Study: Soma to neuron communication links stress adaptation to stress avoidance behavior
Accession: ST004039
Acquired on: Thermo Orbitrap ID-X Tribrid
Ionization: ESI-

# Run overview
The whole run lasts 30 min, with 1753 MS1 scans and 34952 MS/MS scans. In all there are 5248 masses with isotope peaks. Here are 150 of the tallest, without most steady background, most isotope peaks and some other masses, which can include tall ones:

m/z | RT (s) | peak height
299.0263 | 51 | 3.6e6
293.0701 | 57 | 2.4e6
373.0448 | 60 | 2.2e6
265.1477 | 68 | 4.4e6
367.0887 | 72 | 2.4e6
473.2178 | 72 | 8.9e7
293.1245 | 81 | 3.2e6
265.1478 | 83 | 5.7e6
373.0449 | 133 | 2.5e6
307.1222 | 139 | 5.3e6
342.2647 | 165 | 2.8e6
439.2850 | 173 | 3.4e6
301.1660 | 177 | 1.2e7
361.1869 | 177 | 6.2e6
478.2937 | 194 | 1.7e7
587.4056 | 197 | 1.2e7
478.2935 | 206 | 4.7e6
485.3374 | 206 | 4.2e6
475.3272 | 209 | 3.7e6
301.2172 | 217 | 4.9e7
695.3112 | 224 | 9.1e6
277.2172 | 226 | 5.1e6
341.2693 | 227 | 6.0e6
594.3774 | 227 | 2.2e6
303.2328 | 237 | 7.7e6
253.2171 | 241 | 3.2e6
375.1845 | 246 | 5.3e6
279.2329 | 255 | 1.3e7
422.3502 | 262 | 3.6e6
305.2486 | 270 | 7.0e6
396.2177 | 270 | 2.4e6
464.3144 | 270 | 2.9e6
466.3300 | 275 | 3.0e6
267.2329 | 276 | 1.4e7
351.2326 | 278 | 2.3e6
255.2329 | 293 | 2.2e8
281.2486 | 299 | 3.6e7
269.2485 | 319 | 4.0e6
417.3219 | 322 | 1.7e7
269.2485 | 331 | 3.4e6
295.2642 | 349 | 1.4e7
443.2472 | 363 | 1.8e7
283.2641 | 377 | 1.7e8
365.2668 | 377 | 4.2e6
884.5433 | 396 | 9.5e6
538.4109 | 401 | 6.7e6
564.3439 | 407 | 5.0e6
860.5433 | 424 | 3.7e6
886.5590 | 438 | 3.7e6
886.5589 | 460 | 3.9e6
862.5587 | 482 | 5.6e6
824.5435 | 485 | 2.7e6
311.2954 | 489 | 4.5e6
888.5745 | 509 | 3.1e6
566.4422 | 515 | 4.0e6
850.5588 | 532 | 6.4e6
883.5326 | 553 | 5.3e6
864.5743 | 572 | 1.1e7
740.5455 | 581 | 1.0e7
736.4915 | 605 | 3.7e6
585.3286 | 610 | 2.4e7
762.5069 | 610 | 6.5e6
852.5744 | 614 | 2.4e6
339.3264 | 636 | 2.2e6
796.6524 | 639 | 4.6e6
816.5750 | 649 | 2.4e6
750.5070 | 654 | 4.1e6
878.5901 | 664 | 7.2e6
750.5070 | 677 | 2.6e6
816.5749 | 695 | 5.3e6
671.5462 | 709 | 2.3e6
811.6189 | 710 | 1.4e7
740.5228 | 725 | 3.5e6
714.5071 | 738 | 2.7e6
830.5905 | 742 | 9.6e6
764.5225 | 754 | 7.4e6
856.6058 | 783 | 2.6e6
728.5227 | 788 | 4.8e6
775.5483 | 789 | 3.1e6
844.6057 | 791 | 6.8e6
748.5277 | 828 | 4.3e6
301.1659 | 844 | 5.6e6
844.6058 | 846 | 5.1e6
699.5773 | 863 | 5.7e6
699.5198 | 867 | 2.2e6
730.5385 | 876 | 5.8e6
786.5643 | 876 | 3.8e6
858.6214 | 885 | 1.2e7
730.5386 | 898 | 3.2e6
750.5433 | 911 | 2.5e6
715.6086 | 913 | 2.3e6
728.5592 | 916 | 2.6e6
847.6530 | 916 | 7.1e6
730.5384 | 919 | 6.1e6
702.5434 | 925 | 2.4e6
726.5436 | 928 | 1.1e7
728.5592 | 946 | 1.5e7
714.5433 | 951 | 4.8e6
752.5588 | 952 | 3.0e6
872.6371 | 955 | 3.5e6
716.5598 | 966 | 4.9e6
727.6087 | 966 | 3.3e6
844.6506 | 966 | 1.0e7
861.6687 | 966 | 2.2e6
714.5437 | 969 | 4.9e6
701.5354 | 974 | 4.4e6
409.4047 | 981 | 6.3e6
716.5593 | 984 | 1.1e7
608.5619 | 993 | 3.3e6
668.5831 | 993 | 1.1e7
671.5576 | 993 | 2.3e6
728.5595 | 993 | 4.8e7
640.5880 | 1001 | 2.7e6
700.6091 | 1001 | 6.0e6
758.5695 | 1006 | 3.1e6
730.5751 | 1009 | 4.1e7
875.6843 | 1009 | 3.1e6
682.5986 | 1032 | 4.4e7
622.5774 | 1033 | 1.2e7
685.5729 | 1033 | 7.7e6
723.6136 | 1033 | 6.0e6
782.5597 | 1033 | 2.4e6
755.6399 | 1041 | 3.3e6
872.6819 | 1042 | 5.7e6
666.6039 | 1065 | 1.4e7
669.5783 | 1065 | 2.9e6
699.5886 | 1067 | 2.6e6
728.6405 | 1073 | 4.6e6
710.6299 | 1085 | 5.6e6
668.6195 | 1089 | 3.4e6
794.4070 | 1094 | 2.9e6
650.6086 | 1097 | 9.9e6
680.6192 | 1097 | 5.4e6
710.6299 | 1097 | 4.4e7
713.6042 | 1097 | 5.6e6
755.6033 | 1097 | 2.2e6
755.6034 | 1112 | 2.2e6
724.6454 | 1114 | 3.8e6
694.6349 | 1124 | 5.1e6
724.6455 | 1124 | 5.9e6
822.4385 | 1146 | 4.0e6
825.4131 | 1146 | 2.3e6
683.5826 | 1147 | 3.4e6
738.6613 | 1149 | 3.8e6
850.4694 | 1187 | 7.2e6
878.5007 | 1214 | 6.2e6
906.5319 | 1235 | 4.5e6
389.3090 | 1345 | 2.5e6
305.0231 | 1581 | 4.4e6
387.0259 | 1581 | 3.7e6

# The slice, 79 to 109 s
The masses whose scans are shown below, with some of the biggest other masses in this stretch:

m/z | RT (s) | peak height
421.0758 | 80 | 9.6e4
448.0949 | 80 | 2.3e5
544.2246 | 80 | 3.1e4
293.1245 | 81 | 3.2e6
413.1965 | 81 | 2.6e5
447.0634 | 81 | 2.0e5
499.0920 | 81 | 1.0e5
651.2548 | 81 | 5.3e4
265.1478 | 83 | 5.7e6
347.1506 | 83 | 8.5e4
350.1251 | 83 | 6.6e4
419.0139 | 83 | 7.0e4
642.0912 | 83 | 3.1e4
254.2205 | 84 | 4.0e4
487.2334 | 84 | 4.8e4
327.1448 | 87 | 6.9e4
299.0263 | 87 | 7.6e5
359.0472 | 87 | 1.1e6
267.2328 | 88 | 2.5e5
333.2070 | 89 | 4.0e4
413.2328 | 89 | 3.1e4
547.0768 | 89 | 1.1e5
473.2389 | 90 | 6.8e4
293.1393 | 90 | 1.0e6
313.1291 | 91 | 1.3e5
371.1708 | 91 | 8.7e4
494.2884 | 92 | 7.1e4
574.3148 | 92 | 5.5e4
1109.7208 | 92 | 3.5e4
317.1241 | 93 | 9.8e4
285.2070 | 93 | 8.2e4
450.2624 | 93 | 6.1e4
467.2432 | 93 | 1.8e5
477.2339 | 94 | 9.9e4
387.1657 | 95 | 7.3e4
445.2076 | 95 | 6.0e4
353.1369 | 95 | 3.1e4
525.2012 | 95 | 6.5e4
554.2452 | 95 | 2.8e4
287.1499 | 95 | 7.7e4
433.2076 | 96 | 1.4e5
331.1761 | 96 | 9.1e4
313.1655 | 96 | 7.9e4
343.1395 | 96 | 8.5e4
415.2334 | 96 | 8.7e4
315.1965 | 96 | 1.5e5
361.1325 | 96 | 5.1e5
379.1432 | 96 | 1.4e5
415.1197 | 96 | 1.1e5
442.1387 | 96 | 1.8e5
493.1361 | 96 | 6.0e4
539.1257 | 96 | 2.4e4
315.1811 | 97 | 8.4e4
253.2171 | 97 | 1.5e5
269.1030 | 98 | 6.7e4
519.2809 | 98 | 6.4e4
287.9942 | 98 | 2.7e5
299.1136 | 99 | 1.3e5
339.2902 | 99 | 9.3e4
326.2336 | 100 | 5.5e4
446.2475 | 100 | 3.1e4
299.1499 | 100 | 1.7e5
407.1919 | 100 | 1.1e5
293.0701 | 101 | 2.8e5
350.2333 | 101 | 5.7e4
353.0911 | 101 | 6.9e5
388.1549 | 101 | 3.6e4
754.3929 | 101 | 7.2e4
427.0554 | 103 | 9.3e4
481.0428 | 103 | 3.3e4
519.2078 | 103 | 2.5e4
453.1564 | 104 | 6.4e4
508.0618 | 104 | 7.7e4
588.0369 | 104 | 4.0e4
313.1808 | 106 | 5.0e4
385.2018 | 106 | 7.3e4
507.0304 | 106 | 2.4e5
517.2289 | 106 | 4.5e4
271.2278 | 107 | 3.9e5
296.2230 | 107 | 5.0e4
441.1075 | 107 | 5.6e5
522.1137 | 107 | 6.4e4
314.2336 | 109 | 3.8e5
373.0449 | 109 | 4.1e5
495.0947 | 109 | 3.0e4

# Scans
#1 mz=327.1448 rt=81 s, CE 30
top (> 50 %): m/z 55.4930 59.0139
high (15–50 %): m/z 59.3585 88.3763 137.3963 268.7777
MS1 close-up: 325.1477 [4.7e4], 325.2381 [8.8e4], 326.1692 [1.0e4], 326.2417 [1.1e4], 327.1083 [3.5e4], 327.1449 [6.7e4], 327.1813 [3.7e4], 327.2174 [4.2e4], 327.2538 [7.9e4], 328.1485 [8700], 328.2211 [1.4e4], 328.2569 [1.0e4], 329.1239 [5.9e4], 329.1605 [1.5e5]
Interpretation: Tentative composition C16H23O7-. This scan alone may not settle the call. The spectrum may be mixed.

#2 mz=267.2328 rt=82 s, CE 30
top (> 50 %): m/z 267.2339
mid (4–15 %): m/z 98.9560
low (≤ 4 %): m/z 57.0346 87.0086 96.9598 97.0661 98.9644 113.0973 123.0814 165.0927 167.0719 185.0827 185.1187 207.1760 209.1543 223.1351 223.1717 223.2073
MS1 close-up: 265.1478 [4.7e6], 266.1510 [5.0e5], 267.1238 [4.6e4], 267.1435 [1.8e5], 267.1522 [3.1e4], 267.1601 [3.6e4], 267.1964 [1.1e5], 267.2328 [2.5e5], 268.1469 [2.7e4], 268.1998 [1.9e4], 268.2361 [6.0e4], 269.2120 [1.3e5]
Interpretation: The ion is C17H31O2-. This scan alone may not settle the call. The spectrum may be mixed.

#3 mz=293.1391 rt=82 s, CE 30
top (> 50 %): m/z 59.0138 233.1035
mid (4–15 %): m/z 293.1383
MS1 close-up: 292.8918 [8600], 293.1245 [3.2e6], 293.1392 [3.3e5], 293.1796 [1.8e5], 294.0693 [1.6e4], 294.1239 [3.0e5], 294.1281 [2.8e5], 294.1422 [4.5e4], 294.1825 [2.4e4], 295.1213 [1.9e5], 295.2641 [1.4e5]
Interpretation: Tentative composition C16H21O5-. (p = 0.54) The spectrum may be mixed.
Fragment ions:
  293.1383 C16H21O5- precursor
  59.0138 C2H3O2-

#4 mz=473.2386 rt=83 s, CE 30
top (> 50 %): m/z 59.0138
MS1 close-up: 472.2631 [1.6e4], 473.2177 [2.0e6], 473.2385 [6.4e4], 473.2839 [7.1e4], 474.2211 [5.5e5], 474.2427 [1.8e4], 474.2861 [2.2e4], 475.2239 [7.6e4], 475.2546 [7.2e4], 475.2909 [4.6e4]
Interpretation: Tentative composition C23H37O10-. Another ion of the same compound would help confirm this. (p = 0.80) The spectrum may be mixed.
Fragment ions:
  59.0138 C2H3O2-

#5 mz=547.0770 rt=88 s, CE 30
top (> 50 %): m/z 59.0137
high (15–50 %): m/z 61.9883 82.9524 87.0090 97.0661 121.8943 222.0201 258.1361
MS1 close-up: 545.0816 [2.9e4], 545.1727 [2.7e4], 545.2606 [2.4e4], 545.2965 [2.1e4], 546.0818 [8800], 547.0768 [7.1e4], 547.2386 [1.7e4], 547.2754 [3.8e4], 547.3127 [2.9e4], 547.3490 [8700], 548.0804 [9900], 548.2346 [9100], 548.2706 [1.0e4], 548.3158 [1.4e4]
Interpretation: Not annotated. The spectrum may be mixed.

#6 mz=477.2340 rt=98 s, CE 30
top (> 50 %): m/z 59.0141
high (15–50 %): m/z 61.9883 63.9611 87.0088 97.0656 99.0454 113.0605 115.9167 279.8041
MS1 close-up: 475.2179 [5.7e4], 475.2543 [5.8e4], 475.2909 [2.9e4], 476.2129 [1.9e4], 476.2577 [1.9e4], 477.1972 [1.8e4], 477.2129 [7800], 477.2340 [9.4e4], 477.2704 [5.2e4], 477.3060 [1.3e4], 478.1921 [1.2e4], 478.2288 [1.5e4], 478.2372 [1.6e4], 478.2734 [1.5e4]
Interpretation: Tentative composition C22H37O11-. This scan alone may not settle the call. (p = 0.84).
Fragment ions:
  113.0605 C6H9O2-
  99.0454 C5H7O2-
  97.0656 C6H9O-
  87.0088 C3H3O3-
  59.0141 C2H3O2-

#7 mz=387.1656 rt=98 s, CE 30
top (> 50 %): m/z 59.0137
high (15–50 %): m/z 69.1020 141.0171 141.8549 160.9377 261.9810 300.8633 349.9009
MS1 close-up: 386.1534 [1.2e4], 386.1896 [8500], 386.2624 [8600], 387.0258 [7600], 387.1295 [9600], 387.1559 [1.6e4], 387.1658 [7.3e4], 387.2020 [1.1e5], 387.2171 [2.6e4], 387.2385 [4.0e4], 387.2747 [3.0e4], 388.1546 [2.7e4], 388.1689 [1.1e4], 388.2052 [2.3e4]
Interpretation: The ion is C18H27O9-. This scan alone may not settle the call. Some main peaks are unassigned, so the spectrum may be mixed. The spectrum may be mixed.

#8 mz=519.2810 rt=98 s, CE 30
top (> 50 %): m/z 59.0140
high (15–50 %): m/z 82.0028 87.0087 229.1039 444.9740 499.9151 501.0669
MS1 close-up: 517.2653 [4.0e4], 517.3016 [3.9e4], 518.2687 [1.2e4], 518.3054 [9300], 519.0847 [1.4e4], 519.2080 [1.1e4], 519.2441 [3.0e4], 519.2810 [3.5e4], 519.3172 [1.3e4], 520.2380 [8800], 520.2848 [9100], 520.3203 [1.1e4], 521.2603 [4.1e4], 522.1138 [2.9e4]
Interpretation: Tentative composition C25H43O11-. Another ion of the same compound would help confirm this. The spectrum may be mixed.

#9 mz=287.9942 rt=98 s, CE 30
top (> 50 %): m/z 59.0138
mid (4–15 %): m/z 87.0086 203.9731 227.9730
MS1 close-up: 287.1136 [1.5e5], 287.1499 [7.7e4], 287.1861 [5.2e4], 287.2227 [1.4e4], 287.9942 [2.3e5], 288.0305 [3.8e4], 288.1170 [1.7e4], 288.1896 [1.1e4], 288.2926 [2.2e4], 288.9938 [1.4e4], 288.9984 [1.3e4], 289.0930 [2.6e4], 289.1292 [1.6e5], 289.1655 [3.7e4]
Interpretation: Candidate ion formulas, none certain: C8H8N3O5P2- 0.47. Precursor loses C2H4O2 to 227.9730.

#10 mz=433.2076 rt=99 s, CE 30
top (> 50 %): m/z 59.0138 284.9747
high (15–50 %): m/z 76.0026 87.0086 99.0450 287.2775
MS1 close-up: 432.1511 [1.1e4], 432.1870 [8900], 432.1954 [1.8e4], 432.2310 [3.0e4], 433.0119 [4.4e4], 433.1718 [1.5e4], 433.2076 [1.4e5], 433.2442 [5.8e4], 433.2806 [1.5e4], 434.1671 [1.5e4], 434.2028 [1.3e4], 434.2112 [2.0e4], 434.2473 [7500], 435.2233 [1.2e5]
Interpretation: Tentative composition C20H33O10-. This scan alone may not settle the call. (p = 0.82).
Fragment ions:
  99.0450 C5H7O2-
  87.0086 C3H3O3-
  59.0138 C2H3O2-

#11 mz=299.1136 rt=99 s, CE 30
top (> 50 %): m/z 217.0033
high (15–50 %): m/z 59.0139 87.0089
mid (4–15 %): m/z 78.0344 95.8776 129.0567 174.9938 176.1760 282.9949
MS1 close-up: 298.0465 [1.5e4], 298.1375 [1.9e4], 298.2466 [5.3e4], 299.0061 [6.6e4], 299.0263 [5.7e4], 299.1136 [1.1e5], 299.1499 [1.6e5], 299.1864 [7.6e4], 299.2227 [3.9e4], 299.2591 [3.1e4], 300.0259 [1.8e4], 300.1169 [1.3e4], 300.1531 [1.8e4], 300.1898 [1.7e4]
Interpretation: Tentative composition C14H19O7-. Another ion of the same compound would help confirm this. The spectrum may be mixed.

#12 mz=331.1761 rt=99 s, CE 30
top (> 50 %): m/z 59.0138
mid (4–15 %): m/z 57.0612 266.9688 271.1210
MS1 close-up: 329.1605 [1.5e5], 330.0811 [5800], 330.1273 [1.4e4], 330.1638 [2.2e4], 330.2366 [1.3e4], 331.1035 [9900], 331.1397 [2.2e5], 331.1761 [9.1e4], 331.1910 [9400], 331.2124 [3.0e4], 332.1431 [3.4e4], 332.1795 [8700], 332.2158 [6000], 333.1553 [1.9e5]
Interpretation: The ion is C16H27O7-. This scan alone may not settle the call. (p = 0.96) The spectrum may be mixed.
Fragment ions:
  59.0138 C2H3O2-

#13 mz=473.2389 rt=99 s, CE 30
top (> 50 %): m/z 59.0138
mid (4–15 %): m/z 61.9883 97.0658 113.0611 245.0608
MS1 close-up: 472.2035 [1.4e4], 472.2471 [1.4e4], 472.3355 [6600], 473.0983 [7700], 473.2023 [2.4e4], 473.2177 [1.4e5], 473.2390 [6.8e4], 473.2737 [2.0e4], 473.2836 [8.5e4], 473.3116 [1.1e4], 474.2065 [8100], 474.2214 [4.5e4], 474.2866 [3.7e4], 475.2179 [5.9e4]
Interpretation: Tentative composition C23H37O10-. Another ion of the same compound would help confirm this. (p = 0.76) The spectrum may be mixed.
Fragment ions:
  245.0608 C17H9O2-
  113.0611 C6H9O2-
  97.0658 C6H9O-
  59.0138 C2H3O2-

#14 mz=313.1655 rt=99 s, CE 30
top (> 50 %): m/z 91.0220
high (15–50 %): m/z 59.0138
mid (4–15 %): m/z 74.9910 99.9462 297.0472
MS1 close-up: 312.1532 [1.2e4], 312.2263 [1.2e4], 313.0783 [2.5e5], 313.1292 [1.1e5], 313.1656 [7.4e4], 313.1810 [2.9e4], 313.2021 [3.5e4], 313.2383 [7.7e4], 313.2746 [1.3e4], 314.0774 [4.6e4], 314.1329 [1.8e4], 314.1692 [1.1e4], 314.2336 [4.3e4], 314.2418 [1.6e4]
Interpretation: Tentative composition C16H25O6-. This scan alone may not settle the call. Some main peaks are unassigned, so the spectrum may be mixed. The spectrum may be mixed.

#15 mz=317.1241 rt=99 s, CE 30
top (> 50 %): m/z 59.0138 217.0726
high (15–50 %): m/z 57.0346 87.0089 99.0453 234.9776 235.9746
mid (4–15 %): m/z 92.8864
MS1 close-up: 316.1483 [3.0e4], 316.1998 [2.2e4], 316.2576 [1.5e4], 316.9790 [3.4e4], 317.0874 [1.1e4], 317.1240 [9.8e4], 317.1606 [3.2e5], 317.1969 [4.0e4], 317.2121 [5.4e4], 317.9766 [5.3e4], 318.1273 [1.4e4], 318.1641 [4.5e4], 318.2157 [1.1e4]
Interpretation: The ion is C14H21O8-. This scan alone may not settle the call. (p = 0.93) The spectrum may be mixed.
Fragment ions:
  217.0726 C9H13O6-
  99.0453 C5H7O2-
  87.0089 C3H3O3-
  59.0138 C2H3O2-
  57.0346 C3H5O-

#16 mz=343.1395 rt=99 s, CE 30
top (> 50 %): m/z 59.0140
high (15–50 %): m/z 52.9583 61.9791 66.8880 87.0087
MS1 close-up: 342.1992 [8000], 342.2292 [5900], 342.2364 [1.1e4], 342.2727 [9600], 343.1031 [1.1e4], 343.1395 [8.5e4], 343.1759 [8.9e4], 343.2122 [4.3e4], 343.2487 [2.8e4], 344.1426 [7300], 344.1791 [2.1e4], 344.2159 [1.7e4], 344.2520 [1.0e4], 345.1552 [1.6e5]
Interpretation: Tentative composition C16H23O8-. (p = 0.54) The spectrum may be mixed.
Fragment ions:
  87.0087 C3H3O3-
  59.0140 C2H3O2-

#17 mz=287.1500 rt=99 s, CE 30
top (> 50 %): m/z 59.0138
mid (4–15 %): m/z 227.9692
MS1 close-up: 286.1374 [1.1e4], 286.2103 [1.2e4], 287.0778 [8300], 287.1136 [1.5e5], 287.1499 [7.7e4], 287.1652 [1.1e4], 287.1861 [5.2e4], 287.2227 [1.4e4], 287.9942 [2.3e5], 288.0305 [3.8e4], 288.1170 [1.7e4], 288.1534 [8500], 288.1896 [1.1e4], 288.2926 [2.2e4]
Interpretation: The ion is C14H23O6-. This scan alone may not settle the call. (p = 0.97) The spectrum may be mixed.
Fragment ions:
  59.0138 C2H3O2-

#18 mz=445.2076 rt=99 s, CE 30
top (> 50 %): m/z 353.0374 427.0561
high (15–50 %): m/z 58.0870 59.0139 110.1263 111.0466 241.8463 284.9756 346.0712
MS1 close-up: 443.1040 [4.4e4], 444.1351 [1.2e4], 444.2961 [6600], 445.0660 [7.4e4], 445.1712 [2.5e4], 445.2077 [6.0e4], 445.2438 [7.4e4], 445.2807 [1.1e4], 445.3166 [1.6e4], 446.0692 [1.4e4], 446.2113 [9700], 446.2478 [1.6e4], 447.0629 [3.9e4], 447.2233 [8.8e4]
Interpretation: Tentative composition C21H33O10-. Another ion of the same compound would help confirm this. Some main peaks are unassigned, so the spectrum may be mixed. The spectrum may be mixed.

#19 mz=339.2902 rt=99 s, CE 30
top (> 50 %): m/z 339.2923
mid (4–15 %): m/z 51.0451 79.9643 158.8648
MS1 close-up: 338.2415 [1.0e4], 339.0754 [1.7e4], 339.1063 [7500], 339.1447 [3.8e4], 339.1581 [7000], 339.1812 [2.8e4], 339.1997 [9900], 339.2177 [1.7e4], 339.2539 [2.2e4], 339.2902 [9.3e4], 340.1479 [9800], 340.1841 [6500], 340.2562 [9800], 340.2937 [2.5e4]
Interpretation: Tentative composition C21H39O3-. This scan alone may not settle the call. The spectrum may be mixed.

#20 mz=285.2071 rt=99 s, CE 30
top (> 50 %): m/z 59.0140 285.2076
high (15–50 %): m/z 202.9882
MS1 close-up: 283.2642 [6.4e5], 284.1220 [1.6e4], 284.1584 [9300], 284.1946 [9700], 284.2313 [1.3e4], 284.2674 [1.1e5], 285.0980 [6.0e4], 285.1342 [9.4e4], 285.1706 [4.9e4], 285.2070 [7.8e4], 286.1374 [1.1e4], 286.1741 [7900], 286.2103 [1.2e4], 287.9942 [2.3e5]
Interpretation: Tentative composition C16H29O4-. (p = 0.70) The spectrum may be mixed.
Fragment ions:
  285.2076 C16H29O4- precursor
  59.0140 C2H3O2-

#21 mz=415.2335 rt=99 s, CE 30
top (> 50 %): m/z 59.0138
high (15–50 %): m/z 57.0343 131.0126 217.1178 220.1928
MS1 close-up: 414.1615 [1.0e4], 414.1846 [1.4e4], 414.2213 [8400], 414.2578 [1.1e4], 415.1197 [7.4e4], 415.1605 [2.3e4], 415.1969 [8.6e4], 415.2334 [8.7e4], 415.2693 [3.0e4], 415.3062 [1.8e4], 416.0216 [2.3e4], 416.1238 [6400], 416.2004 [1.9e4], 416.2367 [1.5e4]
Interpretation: The ion is C21H35O8-. This scan alone may not settle the call. (p = 0.90) The spectrum may be mixed.
Fragment ions:
  59.0138 C2H3O2-
  57.0343 C3H5O-

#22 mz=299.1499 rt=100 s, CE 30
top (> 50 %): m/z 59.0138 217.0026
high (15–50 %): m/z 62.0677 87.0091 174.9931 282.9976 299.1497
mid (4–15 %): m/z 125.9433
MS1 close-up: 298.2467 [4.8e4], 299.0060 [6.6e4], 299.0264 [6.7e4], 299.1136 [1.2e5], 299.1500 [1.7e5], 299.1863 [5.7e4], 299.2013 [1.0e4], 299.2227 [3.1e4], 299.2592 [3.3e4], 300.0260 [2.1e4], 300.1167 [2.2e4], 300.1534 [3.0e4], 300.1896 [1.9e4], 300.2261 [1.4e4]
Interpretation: The ion is C15H23O6-. Another ion of the same compound would help confirm this. The spectrum may be mixed.

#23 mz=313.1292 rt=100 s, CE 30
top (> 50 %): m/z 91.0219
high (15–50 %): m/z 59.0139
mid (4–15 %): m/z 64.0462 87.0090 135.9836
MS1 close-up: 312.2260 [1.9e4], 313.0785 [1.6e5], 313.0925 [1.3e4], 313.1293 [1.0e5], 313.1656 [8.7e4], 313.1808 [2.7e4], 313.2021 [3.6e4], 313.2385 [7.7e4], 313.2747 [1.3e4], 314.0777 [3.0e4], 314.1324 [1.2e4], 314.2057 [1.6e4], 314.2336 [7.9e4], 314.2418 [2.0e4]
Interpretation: Tentative composition C15H21O7-. This scan alone may not settle the call. Some main peaks are unassigned, so the spectrum may be mixed. The spectrum may be mixed.

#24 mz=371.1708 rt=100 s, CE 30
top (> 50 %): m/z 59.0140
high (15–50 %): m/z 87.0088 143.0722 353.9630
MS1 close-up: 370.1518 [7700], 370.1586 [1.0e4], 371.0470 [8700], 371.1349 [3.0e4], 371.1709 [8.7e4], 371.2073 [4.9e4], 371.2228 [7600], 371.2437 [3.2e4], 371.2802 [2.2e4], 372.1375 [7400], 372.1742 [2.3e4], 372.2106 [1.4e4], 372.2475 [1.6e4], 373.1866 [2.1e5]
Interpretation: Tentative composition C18H27O8-. (p = 0.89) The spectrum may be mixed.
Fragment ions:
  143.0722 C7H11O3-
  87.0088 C3H3O3-
  59.0140 C2H3O2-

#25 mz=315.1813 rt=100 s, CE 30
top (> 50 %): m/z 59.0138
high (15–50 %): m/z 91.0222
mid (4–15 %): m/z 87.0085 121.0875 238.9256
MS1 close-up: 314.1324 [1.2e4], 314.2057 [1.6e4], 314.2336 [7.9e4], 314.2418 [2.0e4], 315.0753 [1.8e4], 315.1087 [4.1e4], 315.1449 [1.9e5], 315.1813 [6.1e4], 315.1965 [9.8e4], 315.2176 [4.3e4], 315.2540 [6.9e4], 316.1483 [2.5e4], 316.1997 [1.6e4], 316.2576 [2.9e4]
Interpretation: The ion is C16H27O6-. This scan alone may not settle the call. (p = 0.96) The spectrum may be mixed.
Fragment ions:
  121.0875 C5H13O3-
  87.0085 C3H3O3-
  59.0138 C2H3O2-

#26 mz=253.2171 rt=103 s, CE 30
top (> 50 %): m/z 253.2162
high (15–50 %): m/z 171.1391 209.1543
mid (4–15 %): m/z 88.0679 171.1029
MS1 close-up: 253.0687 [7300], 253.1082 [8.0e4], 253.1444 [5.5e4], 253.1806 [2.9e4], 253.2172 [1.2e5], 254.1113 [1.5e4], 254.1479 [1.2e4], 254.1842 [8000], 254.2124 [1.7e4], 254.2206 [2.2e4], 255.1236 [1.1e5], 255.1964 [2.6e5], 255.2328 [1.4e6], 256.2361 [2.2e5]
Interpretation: Ion C16H29O2-, likely [M-H]- of C16H30O2; structure open. (p = 0.73) The spectrum may be mixed.
Fragment ions:
  253.2162 C16H29O2- precursor
  209.1543 C13H21O2- (C3H8 lost)
  171.1391 C10H19O2- (C6H10 lost)

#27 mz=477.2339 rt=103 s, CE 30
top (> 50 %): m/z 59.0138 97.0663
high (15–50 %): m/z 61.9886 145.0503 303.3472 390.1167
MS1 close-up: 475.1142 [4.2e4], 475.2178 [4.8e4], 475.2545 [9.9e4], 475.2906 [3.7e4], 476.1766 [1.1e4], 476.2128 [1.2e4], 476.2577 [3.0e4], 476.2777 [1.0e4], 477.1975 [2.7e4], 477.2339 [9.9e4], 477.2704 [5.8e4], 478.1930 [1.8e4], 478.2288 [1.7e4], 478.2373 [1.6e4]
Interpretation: The ion is C22H37O11-. This scan alone may not settle the call. (p = 0.91).
Fragment ions:
  145.0503 C6H9O4-
  97.0663 C6H9O-
  59.0138 C2H3O2-

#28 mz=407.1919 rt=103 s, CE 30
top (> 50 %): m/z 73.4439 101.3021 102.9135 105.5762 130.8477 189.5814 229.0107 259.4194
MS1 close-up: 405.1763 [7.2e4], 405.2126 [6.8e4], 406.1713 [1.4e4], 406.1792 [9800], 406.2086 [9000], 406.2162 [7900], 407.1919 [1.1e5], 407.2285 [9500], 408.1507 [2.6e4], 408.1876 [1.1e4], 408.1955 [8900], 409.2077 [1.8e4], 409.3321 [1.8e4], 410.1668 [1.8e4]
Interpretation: Tentative composition C18H31O10-. This scan alone may not settle the call. Some main peaks are unassigned, so the spectrum may be mixed.

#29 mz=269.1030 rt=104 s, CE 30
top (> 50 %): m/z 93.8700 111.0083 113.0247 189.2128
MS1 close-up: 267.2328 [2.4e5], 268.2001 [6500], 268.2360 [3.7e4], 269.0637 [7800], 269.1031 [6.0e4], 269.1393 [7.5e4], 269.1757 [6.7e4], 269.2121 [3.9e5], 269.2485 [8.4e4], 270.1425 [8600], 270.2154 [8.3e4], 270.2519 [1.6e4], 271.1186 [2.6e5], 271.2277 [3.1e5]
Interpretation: Tentative composition C13H17O6-. (p = 0.58) The spectrum may be mixed.
Fragment ions:
  113.0247 C5H5O3-
  111.0083 C5H3O3-

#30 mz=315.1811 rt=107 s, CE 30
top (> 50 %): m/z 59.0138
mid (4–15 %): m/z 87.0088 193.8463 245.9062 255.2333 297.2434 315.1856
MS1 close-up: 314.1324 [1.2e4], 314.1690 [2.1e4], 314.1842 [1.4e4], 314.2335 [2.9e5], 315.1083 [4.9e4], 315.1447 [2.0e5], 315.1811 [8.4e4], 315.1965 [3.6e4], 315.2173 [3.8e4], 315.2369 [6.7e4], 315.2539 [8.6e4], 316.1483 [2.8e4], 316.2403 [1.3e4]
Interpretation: Tentative composition C16H27O6-. (p = 0.65) The spectrum may be mixed.
Fragment ions:
  87.0088 C3H3O3-
  59.0138 C2H3O2-

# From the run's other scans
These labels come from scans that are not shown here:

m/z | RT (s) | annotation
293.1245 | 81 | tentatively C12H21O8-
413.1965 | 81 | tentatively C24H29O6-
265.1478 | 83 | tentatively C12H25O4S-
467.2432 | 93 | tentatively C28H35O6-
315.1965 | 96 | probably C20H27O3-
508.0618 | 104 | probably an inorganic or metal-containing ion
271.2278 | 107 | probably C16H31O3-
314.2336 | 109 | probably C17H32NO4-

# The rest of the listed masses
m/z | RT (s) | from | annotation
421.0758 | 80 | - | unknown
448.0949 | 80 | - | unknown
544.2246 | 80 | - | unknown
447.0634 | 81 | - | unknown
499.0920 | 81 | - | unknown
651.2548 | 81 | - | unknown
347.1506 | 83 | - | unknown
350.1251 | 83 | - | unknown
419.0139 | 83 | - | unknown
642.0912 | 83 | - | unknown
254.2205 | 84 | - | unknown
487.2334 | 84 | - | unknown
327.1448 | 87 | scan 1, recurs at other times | tentatively C16H23O7- (the spectrum may be mixed) (perhaps background, or a peak's tail)
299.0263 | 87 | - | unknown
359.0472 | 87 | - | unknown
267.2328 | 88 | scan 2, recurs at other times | probably C17H31O2- (the spectrum may be mixed) (perhaps background, or a peak's tail)
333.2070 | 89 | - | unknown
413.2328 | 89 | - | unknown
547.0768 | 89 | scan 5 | unknown
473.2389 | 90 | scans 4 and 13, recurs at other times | tentatively C23H37O10- (the spectrum may be mixed) (perhaps background, or a peak's tail)
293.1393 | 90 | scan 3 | tentatively C16H21O5- (the spectrum may be mixed)
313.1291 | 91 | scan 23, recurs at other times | tentatively C15H21O7- (the spectrum may be mixed) (perhaps background, or a peak's tail)
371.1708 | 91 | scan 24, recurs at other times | tentatively C18H27O8- (the spectrum may be mixed) (perhaps background, or a peak's tail)
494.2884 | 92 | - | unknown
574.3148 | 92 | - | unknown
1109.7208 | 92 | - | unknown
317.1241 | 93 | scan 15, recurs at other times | probably C14H21O8- (the spectrum may be mixed) (perhaps background, or a peak's tail)
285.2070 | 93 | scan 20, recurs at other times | tentatively C16H29O4- (the spectrum may be mixed) (perhaps background, or a peak's tail)
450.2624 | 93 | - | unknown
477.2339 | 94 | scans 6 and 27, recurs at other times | tentatively C22H37O11- (perhaps background, or a peak's tail)
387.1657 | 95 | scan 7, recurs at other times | probably C18H27O9- (the spectrum may be mixed) (perhaps background, or a peak's tail)
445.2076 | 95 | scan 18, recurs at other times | tentatively C21H33O10- (the spectrum may be mixed) (perhaps background, or a peak's tail)
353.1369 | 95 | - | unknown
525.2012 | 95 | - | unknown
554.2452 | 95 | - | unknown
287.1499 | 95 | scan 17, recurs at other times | probably C14H23O6- (the spectrum may be mixed) (perhaps background, or a peak's tail)
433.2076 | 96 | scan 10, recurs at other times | tentatively C20H33O10- (perhaps background, or a peak's tail)
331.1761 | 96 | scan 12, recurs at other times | probably C16H27O7- (the spectrum may be mixed) (perhaps background, or a peak's tail)
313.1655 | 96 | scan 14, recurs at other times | tentatively C16H25O6- (the spectrum may be mixed) (perhaps background, or a peak's tail)
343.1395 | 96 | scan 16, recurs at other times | tentatively C16H23O8- (the spectrum may be mixed) (perhaps background, or a peak's tail)
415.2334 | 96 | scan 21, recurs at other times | probably C21H35O8- (the spectrum may be mixed) (perhaps background, or a peak's tail)
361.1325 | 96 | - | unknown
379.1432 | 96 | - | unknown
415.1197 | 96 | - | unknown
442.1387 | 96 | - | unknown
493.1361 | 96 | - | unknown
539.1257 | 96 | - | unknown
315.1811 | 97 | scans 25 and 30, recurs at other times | probably C16H27O6- (the spectrum may be mixed) (perhaps background, or a peak's tail)
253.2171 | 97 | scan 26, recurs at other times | probably C16H30O2 [M-H]- (the spectrum may be mixed) (perhaps background, or a peak's tail)
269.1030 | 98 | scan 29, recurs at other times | tentatively C13H17O6- (the spectrum may be mixed) (perhaps background, or a peak's tail)
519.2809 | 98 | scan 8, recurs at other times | tentatively C25H43O11- (the spectrum may be mixed) (perhaps background, or a peak's tail)
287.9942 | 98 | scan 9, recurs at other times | unknown (perhaps background, or a peak's tail)
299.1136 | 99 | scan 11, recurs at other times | tentatively C14H19O7- (the spectrum may be mixed) (perhaps background, or a peak's tail)
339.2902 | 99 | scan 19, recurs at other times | tentatively C21H39O3- (the spectrum may be mixed) (perhaps background, or a peak's tail)
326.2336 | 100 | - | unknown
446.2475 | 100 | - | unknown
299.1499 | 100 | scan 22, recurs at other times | probably C15H23O6- (the spectrum may be mixed) (perhaps background, or a peak's tail)
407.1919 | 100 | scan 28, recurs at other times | tentatively C18H31O10- (the spectrum may be mixed) (perhaps background, or a peak's tail)
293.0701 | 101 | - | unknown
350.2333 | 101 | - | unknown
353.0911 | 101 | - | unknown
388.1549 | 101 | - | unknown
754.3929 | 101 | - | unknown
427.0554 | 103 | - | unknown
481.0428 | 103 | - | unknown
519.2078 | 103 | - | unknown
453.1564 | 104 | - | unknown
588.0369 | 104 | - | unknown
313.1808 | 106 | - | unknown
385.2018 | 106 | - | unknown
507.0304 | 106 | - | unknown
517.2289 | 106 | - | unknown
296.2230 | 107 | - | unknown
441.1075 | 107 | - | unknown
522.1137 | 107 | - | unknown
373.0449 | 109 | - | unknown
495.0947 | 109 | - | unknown